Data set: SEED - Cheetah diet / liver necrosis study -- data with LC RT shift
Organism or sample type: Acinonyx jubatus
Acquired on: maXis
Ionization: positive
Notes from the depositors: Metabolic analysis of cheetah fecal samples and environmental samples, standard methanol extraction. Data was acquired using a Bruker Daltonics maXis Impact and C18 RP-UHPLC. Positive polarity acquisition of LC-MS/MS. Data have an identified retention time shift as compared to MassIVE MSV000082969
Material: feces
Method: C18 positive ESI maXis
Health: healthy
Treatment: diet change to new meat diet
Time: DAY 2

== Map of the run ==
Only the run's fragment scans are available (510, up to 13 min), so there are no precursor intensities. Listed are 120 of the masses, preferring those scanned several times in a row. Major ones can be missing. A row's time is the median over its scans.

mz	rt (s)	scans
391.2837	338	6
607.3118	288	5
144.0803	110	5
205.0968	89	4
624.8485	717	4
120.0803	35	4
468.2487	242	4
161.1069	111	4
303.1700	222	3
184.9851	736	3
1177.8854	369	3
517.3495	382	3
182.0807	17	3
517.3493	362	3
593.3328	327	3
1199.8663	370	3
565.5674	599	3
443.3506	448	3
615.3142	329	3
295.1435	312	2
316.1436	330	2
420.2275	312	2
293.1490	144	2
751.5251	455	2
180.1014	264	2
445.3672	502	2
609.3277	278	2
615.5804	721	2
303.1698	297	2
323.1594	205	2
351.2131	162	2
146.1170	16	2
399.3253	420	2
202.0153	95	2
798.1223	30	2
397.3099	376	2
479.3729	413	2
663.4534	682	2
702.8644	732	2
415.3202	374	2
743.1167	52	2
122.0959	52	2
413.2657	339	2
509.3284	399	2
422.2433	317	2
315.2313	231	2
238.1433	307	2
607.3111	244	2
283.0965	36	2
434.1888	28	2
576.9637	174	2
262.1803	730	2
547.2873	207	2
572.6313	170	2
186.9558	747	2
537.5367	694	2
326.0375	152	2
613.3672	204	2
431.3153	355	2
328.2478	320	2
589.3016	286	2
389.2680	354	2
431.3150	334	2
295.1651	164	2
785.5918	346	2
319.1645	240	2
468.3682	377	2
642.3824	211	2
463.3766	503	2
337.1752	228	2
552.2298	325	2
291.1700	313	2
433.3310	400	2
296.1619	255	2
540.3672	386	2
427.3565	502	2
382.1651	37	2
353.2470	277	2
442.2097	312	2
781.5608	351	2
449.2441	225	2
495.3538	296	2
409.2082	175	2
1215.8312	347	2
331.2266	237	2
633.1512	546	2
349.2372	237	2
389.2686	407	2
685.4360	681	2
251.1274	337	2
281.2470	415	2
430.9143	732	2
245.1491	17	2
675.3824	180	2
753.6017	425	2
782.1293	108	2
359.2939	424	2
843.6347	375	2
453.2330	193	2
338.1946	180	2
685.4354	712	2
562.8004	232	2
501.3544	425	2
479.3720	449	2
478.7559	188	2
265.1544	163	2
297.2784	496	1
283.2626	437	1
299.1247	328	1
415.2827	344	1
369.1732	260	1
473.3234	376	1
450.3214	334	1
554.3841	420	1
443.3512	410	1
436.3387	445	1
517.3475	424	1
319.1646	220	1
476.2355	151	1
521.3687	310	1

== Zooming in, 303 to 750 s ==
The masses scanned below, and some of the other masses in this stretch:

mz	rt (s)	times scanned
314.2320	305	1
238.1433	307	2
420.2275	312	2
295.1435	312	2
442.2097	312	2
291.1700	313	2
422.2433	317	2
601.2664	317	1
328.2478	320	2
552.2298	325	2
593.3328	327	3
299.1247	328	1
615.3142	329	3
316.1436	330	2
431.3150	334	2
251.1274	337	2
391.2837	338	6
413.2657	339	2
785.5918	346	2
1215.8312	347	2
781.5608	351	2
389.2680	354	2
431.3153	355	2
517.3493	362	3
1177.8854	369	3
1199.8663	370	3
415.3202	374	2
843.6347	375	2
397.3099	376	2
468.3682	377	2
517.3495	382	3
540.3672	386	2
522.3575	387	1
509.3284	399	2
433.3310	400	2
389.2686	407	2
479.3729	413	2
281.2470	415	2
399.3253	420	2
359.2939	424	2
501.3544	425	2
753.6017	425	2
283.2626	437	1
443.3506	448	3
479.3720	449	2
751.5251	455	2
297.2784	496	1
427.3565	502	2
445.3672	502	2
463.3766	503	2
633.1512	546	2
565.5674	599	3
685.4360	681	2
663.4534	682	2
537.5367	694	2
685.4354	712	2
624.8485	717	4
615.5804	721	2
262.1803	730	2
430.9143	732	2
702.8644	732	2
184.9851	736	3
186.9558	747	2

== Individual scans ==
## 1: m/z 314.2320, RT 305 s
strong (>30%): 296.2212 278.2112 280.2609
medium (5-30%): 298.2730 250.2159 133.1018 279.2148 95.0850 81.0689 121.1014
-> Composition C17H32NO4+; not identified further. (p = 0.99)

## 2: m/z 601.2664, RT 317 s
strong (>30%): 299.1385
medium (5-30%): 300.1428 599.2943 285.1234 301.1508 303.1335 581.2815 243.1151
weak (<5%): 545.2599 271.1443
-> Assigned ions: 303.1335 C16H19N2O4+, 299.1385 C17H19N2O3+, 285.1234 C16H17N2O3+. Likely formula C33H36N4O7 ([M+H]+, ion C33H37N4O7+). (p = 0.91)

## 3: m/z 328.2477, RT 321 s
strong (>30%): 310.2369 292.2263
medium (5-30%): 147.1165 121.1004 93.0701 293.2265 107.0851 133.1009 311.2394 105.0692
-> Fragment formulas: 310.2369 C18H32NO3+, 292.2263 C18H30NO2+. Composition C18H34NO4+; not identified further. (p = 0.99)

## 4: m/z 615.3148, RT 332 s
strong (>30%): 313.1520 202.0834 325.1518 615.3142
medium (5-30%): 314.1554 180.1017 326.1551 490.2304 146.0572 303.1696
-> [M+Na]+ of C33H44N4O6; best candidate, uncertain: Urobilinogen, CCC1=C(C)C(Cc2[nH]c(Cc3[nH]c(CC4NC(=O)C(C)=C4CC)c(C)c3CCC(=O)O)c(CCC(=O)O)c2C)NC1=O. (p = 0.56).
Candidates for C33H44N4O6 [M+Na]+, with the chance of each: Urobilinogen, CCC1=C(C)C(Cc2[nH]c(Cc3[nH]c(CC4NC(=O)C(C)=C4CC)c(C)c3CCC(=O)O)c(CCC(=O)O)c2C)NC1=O: 0.56; CCC1=C(C)C(Cc2[nH]c(Cc3[nH]c(CC4NC(=O)C(CC)=C4C)c(C)c3CCC(=O)O)c(CCC(=O)O)c2C)NC1=O: 0.16; none of these: 0.28

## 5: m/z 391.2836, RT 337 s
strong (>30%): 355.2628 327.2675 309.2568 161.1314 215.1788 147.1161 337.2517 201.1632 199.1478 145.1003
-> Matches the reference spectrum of 12-Ketolithocholic acid. Formula C24H38O4, ion [M+H]+, structure CC(CCC(=O)O)C1CCC2C3CCC4CC(O)CCC4(C)C3CC(=O)C12C.

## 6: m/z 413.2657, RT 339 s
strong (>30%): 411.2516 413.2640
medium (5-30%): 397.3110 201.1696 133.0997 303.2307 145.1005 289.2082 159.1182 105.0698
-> Comes out with scan 5, and together they fit one molecule, C24H38O4, as [M+H]+ there and [M+Na]+ here. That would make the ion C24H38NaO4+.

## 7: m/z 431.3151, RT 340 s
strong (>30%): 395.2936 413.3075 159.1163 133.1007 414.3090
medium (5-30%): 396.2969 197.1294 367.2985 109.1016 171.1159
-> Neutral losses: 2 H2O to 395.2936, CH2O2 + H2O to 367.2985. Composition C27H43O4+; not identified further. A better scan would help confirm this. (p = 0.98)

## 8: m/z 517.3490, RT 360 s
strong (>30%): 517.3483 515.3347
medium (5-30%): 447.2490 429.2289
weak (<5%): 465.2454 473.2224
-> Best ion formula, uncertain: C31H49O6+. A better scan would help confirm this.

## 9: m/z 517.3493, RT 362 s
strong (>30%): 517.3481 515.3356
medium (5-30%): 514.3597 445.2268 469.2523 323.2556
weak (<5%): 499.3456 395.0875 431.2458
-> Best ion formula, uncertain: C31H49O6+. A better scan would help confirm this.

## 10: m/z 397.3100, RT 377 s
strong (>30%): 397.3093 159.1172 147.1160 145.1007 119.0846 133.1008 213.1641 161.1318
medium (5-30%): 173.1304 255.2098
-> Likely formula C27H44O4 ([M+H-2H2O]+, ion C27H41O2+). (p = 0.78)

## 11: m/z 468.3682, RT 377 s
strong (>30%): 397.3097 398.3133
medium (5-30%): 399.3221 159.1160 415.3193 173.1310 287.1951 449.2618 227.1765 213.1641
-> [M+NH4]+ of C27H46O5; probably trihydroxycholestanoic acid, CC(CCCC(C)C1CCC2C3C(O)CC4CC(O)CCC4(C)C3CC(O)C12C)C(=O)O or a near isomer. (p = 0.76). Class: Steroids and steroid derivatives. A better scan would help confirm this.
Candidates for C27H46O5 [M+NH4]+, with the chance of each: trihydroxycholestanoic acid, CC(CCCC(C)C1CCC2C3C(O)CC4CC(O)CCC4(C)C3CC(O)C12C)C(=O)O: 0.10; CCCC1C(O)C2C(CC(O)C3(C)C(C(C)CCC(=O)O)CCC23)C2(C)CCC(O)CC12: 0.06; 1beta,3alpha,7alpha-trihydroxy-5beta-cholestan-26-oic acid, CC(CCCC(C)C1CCC2C3C(O)CC4CC(O)CC(O)C4(C)C3CCC12C)C(=O)O: 0.05; CC(CCCC(C)C1CC(O)C2C3C(O)CC4CC(O)CCC4(C)C3CCC12C)C(=O)O: 0.04; none of these: 0.75

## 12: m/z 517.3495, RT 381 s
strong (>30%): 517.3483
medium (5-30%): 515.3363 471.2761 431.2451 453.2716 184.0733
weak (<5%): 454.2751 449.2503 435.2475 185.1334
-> Best ion formula, uncertain: C29H50NaO6+. A better scan would help confirm this.

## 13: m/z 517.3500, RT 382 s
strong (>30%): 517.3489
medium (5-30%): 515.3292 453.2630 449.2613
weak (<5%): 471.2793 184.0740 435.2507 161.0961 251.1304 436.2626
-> Best ion formula, uncertain: C29H50NaO6+. A better scan would help confirm this.

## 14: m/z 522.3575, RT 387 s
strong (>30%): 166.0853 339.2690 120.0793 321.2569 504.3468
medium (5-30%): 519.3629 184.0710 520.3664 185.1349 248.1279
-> Peaks explained: 321.2569 C24H33+, 166.0853 C9H12NO2+. Level 2: Phe-DCA | C33H49NO5 | [M+H-H2O]+ | CC(CCC(=O)NC(Cc1ccccc1)C(=O)O)C1CCC2C3CCC4CC(O)CCC4(C)C3CC(O)C12C The spectrum does not separate it from Phenylalanine conjugated chenodeoxycholic acid (CC(CCC(=O)NC(Cc1ccccc1)C(=O)O)C1CCC2C3C(O)CC4CC(O)CCC4(C)C3CCC12C).

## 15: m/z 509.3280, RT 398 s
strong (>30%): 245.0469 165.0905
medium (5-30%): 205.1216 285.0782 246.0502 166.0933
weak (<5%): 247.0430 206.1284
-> Likely formula C29H48O5S ([M+H]+, ion C29H49O5S+). (p = 0.88).
Candidates for C29H48O5S [M+H]+, with the chance of each: Cc1c(C)c2c(c(C)c1OS(=O)(=O)O)CCC(C)(C=CCC(C)CCCC(C)CCCC(C)C)O2 (in silico): 0.10; none of these: 0.90

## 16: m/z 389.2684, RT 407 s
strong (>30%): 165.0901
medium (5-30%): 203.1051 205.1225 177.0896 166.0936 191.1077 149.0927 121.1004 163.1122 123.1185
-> Likely formula C24H36O4 ([M+H]+, ion C24H37O4+). (p = 0.87).
Candidates for C24H36O4 [M+H]+, with the chance of each: CC(=CCCC(C)CCCC1(C)CCc2c(C)c(O)c(C)c(C)c2O1)C(=O)O (in silico): 0.15; CCCCCCCC=CC1(C)CCc2c(C)c(OCC(=O)O)c(C)c(C)c2O1: 0.09; none of these: 0.76

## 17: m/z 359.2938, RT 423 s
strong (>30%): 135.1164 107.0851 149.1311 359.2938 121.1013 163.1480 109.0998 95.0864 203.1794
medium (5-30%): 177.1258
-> Assigned product ions: 135.1164 C10H15+, 107.0851 C8H11+. [M+H-H2O]+ of C24H40O3; best candidate, uncertain: Lithocholic acid, CC(CCC(=O)O)C1CCC2C3CCC4CC(O)CCC4(C)C3CCC12C. (p = 0.59). Class: Steroids and steroid derivatives.
Candidates for C24H40O3 [M+H-H2O]+, with the chance of each: Lithocholic acid, CC(CCC(=O)O)C1CCC2C3CCC4CC(O)CCC4(C)C3CCC12C: 0.59; CC(CCC(=O)O)C1CCC2C3CCC4CCCC(O)C4(C)C3CCC12C: 0.04; 7alpha-Hydroxy-5beta-cholan-24-oic Acid, CC(CCC(=O)O)C1CCC2C3C(O)CC4CCCCC4(C)C3CCC12C: 0.03; none of these: 0.34

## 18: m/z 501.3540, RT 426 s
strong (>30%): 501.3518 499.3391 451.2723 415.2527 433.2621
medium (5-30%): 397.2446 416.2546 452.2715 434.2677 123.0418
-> Composition C29H50NaO5+; not identified further. This ion alone may not settle the call. Much of the strong signal is not assigned to this ion.

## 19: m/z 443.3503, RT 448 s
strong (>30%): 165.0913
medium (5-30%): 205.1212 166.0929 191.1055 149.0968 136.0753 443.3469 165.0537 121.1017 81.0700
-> Fragment formulas: 205.1212 C13H17O2+, 191.1055 C12H15O2+, 165.0913 C10H13O2+, 165.0537 C9H9O3+. Best ion formula, uncertain: C29H47O3+. (p = 0.55).
Candidates, with the chance of each: 13'-carboxy-alpha-tocopherol, Cc1c(C)c2c(c(C)c1O)CCC(C)(CCCC(C)CCCC(C)CCCC(C)C(=O)O)O2 as [M+H-H2O]+: 0.15; CC(C)=CCCC(C)=CCCC(C)=CCCC(C)(O)CCc1c(C)c(O)c(C)c(C)c1O as [M+H]+: 0.04; none of these: 0.81

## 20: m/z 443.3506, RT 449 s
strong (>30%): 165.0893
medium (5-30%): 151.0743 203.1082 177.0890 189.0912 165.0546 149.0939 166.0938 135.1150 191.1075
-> Best ion formula, uncertain: C29H47O3+. Much of the strong signal is not assigned to this ion.

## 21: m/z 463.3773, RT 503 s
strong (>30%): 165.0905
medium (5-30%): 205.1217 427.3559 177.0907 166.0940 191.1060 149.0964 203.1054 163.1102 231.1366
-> Neutral losses: 2 H2O to 427.3559. Assigned ions: 205.1217 C13H17O2+, 165.0905 C10H13O2+. Tentatively Cc1c(C)c2c(c(C)c1O)CCC(C)(CCCC(C)CCCC(C)(O)CCCC(C)(C)O)O2 or a related isomer (C29H50O4, [M+H]+). (p = 0.50).
Candidates for C29H50O4 [M+H]+, with the chance of each: Cc1c(C)c2c(c(C)c1O)CCC(C)(CCCC(C)CCCC(C)(O)CCCC(C)(C)O)O2: 0.37; CC1=C(C)C(=O)C(CCC(C)(O)CCCC(C)CCCC(C)CCCC(C)(C)O)=C(C)C1=O: 0.10; Cc1c(C)c2c(c(C)c1O)CCC(C)(CCCC(C)CC(O)CC(C)CCCC(C)(C)O)O2: 0.09; Cc1c(C)c2c(c(C)c1O)CC(O)C(C)(CCCC(C)CCCC(C)CCCC(C)CO)O2 (in silico): 0.04; none of these: 0.40

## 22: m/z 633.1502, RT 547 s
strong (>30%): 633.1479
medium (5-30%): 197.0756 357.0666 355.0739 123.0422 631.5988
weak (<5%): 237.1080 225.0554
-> Reads as siloxane background ion. A better scan would help confirm this. (p = 0.93)

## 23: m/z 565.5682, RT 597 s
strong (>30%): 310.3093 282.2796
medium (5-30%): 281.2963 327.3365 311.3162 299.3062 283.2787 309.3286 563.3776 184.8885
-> Best ion formula, uncertain: C36H73N2O2+. This spectrum alone may not be enough to confirm it.

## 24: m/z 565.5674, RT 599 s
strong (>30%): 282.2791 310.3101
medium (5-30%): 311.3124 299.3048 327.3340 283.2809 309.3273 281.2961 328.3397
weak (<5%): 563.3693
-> Best ion formula, uncertain: C36H73N2O2+. This spectrum alone may not be enough to confirm it. (p = 0.75).
Candidates for C36H72N2O2 [M+H]+, with the chance of each: N-[2-(hexadecanoylamino)ethyl]octadecanamide, CCCCCCCCCCCCCCCCCC(=O)NCCNC(=O)CCCCCCCCCCCCCCC: 0.11; CCCCCCCCCCCCCCCC(=O)NCCN(CC)C(=O)CCCCCCCCCCCCCCC (in silico): 0.05; none of these: 0.84

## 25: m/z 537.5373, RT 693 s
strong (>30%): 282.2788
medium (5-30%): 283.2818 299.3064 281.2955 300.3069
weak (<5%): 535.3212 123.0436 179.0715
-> Best ion formula, uncertain: C34H69N2O2+. A better scan would help confirm this. (p = 0.80).
Candidates for C34H68N2O2 [M+H]+, with the chance of each: N-[2-(hexadecanoylamino)ethyl]hexadecanamide, CCCCCCCCCCCCCCCC(=O)NCCNC(=O)CCCCCCCCCCCCCCC: 0.28; 2-hexyl-N-[2-(2-hexyldecanoylamino)ethyl]decanamide, CCCCCCCCC(CCCCCC)C(=O)NCCNC(=O)C(CCCCCC)CCCCCCCC: 0.05; none of these: 0.67

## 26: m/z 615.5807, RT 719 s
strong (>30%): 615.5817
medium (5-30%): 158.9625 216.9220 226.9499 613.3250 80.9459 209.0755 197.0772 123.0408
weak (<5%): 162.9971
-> Reads as inorganic or metal-containing ion. A better scan would help confirm this. (p = 0.78)

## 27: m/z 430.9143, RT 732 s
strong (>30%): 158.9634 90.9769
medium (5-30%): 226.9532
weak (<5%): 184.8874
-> Reads as salt cluster ion. (p = 0.84)

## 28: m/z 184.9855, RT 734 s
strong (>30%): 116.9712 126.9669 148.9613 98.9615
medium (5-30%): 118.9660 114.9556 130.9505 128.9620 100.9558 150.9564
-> Reads as inorganic or metal-containing ion. (p = 0.80)

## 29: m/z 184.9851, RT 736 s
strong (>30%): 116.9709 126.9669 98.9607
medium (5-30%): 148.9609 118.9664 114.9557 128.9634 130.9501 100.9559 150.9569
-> Reads as inorganic or metal-containing ion. (p = 0.80)

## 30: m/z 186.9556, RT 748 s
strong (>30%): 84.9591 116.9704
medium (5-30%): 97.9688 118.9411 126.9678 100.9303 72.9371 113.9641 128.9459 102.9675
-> Reads as inorganic or metal-containing ion. (p = 0.80)

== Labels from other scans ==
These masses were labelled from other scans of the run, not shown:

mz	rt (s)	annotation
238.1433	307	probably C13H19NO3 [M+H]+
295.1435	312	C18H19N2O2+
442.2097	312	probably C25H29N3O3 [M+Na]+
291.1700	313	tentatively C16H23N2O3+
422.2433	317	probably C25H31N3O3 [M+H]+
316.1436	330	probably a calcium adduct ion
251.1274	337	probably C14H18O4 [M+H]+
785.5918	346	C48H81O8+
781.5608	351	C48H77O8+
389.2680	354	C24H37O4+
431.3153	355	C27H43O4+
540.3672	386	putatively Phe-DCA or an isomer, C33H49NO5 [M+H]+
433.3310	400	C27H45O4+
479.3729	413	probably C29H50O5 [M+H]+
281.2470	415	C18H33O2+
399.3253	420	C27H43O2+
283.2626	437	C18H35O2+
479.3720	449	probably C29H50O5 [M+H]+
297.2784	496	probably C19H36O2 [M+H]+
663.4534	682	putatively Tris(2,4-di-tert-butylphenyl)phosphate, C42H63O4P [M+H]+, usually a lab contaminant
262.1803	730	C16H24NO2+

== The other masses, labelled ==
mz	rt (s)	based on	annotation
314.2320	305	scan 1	C17H32NO4+
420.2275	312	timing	probably [M+H]+ of the molecule that gives 442.2097 (C25H29N3O3)
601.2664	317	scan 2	probably C33H36N4O7 [M+H]+
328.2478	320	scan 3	C18H34NO4+
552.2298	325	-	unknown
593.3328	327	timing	probably [M+H]+ of the molecule that gives 615.3142 (tentatively Urobilinogen)
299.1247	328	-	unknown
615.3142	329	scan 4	tentatively Urobilinogen, C33H44N4O6 [M+Na]+
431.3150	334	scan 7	probably C27H43O4+
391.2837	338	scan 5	putatively 12-Ketolithocholic acid, C24H38O4 [M+H]+
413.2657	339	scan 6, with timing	probably [M+Na]+ of the molecule that gives 391.2837 (putatively 12-Ketolithocholic acid)
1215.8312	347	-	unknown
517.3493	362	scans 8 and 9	tentatively C31H49O6+
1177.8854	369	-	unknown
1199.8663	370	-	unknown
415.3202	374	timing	probably [M+H-2H2O]+ of the molecule that gives 468.3682 (likely trihydroxycholestanoic acid or an isomer)
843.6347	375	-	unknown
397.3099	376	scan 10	probably C27H44O4 [M+H-2H2O]+
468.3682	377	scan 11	likely trihydroxycholestanoic acid or an isomer, C27H46O5 [M+NH4]+
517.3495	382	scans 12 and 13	tentatively C29H50NaO6+
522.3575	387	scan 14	putatively Phe-DCA or an isomer, C33H49NO5 [M+H-H2O]+
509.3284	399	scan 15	probably C29H48O5S [M+H]+
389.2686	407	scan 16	probably C24H36O4 [M+H]+
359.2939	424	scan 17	tentatively Lithocholic acid, C24H40O3 [M+H-H2O]+
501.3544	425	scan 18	probably C29H50NaO5+ (the spectrum may be mixed)
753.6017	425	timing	probably [2M+H]+ of the molecule that gives 359.2939 (tentatively Lithocholic acid)
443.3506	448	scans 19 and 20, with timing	probably [M+H-2H2O]+ of the molecule that gives 479.3720 (C29H50O5)
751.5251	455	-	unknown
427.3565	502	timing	probably [M+H-2H2O]+ of the molecule that gives 463.3766 (C29H50O4)
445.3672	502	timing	probably [M+H-H2O]+ of the molecule that gives 463.3766 (C29H50O4)
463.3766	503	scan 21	tentatively Cc1c(C)c2c(c(C)c1O)CCC(C)(CCCC(C)CCCC(C)(O)CCCC(C)(C)O)O2 or an isomer, C29H50O4 [M+H]+
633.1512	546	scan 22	probably a siloxane background ion
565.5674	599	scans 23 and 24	tentatively C36H73N2O2+
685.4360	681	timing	probably [M+Na]+ of the molecule that gives 663.4534 (putatively Tris(2,4-di-tert-butylphenyl)phosphate), usually a lab contaminant
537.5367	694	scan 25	tentatively C34H69N2O2+
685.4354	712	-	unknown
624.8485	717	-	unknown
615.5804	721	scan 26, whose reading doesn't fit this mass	unknown
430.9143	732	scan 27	probably a salt cluster ion
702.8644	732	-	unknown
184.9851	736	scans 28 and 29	probably an inorganic or metal-containing ion
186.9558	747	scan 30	probably an inorganic or metal-containing ion

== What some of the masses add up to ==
- At 312 s, 2 masses probably come from one molecule, C25H29N3O3: 442.2097 [M+Na]+ and 420.2275 [M+H]+.
- At 329 s, 2 masses probably come from one molecule, tentatively Urobilinogen (C33H44N4O6): 615.3142 [M+Na]+ and 593.3328 [M+H]+.
- At 338 s, 2 masses probably come from one molecule, putatively 12-Ketolithocholic acid (C24H38O4): 391.2837 [M+H]+ and 413.2657 [M+Na]+.
- At 377 s, 2 masses probably come from one molecule, likely trihydroxycholestanoic acid or an isomer (C27H46O5): 468.3682 [M+NH4]+ and 415.3202 [M+H-2H2O]+.
- At 424 s, 2 masses probably come from one molecule, tentatively Lithocholic acid (C24H40O3): 359.2939 [M+H-H2O]+ and 753.6017 [2M+H]+.
- At 449 s, 2 masses probably come from one molecule, C29H50O5: 479.3720 [M+H]+ and 443.3506 [M+H-2H2O]+.
- At 503 s, 3 masses probably come from one molecule, tentatively Cc1c(C)c2c(c(C)c1O)CCC(C)(CCCC(C)CCCC(C)(O)CCCC(C)(C)O)O2 or an isomer (C29H50O4): 463.3766 [M+H]+, 445.3672 [M+H-H2O]+ and 427.3565 [M+H-2H2O]+.
- At 682 s, 2 masses probably come from one molecule, putatively Tris(2,4-di-tert-butylphenyl)phosphate (C42H63O4P), usually a lab contaminant: 663.4534 [M+H]+ and 685.4360 [M+Na]+.